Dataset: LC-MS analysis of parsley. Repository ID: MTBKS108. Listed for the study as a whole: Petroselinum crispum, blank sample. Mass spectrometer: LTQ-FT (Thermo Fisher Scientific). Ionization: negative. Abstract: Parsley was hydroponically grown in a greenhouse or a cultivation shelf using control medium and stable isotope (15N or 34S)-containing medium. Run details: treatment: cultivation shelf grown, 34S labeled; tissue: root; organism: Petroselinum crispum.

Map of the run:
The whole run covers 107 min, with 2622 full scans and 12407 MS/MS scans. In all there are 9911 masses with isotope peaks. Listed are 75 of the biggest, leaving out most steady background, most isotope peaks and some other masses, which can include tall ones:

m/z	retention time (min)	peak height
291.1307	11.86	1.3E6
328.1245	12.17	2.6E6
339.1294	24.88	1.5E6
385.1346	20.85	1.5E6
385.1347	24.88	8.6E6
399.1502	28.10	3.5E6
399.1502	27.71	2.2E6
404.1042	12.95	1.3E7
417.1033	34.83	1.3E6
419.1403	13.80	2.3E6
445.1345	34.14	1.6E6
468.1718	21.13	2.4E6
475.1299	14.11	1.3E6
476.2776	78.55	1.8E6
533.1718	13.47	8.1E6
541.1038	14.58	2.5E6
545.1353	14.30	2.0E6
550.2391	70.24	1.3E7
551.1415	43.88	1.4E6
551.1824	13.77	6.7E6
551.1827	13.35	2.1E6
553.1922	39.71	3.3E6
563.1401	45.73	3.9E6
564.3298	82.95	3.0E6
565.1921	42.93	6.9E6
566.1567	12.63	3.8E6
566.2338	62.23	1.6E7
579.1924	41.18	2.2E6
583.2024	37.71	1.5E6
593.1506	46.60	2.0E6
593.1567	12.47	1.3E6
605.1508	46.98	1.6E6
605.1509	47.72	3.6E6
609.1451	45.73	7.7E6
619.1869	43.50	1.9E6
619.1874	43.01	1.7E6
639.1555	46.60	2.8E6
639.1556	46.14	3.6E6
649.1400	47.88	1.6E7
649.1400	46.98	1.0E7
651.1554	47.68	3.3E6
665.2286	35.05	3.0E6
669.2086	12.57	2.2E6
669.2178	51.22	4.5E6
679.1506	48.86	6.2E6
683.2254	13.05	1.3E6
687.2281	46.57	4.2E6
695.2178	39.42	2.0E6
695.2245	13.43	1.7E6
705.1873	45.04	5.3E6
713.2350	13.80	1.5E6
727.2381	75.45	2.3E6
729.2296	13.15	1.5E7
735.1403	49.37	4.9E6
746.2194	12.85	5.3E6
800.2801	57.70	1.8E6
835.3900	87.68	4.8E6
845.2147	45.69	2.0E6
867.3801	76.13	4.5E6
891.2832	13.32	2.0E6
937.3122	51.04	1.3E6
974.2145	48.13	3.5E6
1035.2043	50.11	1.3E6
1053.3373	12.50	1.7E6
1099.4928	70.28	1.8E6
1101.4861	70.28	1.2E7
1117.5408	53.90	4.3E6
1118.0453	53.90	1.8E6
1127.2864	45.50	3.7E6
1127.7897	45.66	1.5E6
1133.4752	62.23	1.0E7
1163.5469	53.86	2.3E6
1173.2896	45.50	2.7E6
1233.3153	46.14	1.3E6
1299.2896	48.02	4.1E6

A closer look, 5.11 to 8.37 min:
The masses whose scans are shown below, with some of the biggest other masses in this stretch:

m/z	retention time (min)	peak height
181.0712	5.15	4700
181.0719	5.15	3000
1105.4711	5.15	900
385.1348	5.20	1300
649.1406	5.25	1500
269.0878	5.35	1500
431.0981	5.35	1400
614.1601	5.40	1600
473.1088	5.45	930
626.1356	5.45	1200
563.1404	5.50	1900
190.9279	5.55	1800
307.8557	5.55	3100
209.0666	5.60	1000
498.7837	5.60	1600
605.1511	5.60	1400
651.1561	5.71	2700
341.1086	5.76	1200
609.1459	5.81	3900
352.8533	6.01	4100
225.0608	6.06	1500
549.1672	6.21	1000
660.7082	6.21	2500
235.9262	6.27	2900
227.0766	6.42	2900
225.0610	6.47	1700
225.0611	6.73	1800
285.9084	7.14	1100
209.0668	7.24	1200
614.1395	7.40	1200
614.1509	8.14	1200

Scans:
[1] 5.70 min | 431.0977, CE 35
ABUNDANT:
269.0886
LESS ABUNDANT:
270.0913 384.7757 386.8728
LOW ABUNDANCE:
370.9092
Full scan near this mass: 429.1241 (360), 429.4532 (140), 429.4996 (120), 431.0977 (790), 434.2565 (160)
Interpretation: Ion formula probably C21H19O10-.

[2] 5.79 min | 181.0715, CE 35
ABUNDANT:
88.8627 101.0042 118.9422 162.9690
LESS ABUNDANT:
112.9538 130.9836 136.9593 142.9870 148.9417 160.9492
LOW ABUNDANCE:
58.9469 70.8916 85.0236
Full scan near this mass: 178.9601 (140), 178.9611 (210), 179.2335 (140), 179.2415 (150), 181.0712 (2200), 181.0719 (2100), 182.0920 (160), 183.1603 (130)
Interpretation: Ion formula probably C6H13O6-. Much of the strong signal is not assigned to this ion. The spectrum may be mixed.

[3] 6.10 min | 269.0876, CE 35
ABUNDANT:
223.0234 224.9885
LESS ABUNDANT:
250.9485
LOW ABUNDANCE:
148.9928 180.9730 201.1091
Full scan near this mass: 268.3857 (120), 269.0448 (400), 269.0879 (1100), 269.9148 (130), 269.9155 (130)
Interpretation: Ion formula probably C9H17O9-. Another ion of the same compound would help confirm this. Much of the strong signal is not assigned to this ion.

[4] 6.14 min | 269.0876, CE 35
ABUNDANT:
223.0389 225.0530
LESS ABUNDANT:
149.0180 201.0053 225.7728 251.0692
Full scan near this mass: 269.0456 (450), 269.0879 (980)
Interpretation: The ion is C9H17O9-. A better scan would help confirm this. Much of the strong signal is not assigned to this ion.

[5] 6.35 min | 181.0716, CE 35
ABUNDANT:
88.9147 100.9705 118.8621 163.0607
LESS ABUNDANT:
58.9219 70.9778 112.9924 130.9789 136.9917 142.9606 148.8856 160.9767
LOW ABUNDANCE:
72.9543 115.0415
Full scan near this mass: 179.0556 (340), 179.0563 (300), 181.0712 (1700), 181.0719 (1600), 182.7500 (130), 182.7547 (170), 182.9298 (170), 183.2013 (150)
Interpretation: [M-H]- of C6H14O6; a weak lead is Mannitol, OCC(O)C(O)C(O)C(O)CO or something close to it. Much of the strong signal is not assigned to this ion. The spectrum may be mixed.

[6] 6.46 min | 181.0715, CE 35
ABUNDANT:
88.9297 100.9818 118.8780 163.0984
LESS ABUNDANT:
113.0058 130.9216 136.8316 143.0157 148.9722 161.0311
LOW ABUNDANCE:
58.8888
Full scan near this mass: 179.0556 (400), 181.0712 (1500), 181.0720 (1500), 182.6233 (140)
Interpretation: Ion formula probably C6H13O6-. Much of the strong signal is not assigned to this ion. The spectrum may be mixed.

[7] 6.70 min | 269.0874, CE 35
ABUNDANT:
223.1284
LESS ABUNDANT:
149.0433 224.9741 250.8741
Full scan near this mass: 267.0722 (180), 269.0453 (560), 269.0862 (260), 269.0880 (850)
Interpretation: Ion formula probably C9H17O9-. Another ion of the same compound would help confirm this. Much of the strong signal is not assigned to this ion.

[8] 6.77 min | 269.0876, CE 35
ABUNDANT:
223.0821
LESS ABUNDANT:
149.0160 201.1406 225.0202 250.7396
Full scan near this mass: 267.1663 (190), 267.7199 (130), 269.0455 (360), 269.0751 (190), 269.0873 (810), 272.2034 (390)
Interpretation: Ion formula probably C9H17O9-. (p = 0.68).
Peak formulas, by exact mass:
223.0821 C8H15O7- (CH2O2 lost)

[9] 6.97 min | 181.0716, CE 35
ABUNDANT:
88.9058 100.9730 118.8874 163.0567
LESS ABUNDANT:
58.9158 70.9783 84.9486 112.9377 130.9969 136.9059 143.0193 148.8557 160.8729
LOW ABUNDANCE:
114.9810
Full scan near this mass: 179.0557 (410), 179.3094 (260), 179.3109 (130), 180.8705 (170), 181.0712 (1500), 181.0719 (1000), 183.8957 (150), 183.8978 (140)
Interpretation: Ion formula probably C6H13O6-. Much of the strong signal is not assigned to this ion.

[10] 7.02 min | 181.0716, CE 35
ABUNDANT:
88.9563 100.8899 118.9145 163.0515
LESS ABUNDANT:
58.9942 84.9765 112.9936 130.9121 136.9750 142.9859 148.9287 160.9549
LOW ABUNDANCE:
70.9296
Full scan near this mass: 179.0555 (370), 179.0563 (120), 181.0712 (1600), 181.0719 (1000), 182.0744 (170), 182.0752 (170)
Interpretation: Ion formula probably C6H13O6-. A better scan would help confirm this. Much of the strong signal is not assigned to this ion.

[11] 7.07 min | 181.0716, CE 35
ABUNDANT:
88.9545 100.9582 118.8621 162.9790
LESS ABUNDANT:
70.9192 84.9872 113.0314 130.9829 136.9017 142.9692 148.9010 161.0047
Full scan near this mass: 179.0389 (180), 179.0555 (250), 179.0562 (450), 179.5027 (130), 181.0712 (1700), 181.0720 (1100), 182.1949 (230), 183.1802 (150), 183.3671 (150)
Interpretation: Ion formula probably C6H13O6-. Much of the strong signal is not assigned to this ion.

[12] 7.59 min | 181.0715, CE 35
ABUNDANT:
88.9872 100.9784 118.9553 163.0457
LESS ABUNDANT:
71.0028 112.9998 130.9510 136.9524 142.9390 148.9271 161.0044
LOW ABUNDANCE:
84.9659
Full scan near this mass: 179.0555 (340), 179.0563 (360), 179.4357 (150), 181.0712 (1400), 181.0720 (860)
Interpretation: Ion formula probably C6H13O6-. Much of the strong signal is not assigned to this ion.

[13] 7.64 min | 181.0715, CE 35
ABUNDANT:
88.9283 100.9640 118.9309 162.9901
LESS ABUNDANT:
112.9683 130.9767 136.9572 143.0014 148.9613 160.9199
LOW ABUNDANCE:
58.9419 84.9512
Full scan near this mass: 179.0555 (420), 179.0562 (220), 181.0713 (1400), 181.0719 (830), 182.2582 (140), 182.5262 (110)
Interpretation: Ion formula probably C6H13O6-. A better scan would help confirm this. Much of the strong signal is not assigned to this ion.

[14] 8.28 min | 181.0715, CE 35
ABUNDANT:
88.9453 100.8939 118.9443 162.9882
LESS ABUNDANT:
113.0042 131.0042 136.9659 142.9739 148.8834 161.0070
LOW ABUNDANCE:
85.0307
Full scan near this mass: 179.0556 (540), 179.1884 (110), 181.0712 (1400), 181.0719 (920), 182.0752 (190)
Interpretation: Ion formula probably C6H13O6-. A better scan would help confirm this. Much of the strong signal is not assigned to this ion.

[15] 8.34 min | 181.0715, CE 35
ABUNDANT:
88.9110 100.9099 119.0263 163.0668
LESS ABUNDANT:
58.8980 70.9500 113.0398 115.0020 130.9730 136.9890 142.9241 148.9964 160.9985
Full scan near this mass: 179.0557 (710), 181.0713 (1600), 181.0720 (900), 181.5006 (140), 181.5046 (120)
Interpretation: Ion formula probably C6H13O6-. A better scan would help confirm this. Much of the strong signal is not assigned to this ion.

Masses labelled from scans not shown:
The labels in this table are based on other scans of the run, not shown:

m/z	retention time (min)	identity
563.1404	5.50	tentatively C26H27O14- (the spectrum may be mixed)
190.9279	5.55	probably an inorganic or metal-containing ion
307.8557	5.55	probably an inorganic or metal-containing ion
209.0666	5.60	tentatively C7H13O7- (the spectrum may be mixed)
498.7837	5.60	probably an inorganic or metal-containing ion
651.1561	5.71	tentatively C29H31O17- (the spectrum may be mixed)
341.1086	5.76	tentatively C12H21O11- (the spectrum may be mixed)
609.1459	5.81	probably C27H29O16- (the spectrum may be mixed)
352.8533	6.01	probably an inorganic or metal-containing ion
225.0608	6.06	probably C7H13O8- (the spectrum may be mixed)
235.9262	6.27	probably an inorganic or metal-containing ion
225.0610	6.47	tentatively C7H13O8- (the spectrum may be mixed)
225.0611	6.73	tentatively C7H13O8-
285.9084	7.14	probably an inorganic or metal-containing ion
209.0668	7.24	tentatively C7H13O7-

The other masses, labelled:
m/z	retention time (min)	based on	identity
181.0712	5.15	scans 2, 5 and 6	tentatively Mannitol or an isomer, C6H14O6 [M-H]- (the spectrum may be mixed)
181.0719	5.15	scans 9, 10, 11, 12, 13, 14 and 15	tentatively C6H13O6- (the spectrum may be mixed)
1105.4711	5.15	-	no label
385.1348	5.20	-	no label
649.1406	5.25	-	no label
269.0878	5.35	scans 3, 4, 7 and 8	tentatively C9H17O9- (the spectrum may be mixed)
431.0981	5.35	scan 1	tentatively C21H19O10-
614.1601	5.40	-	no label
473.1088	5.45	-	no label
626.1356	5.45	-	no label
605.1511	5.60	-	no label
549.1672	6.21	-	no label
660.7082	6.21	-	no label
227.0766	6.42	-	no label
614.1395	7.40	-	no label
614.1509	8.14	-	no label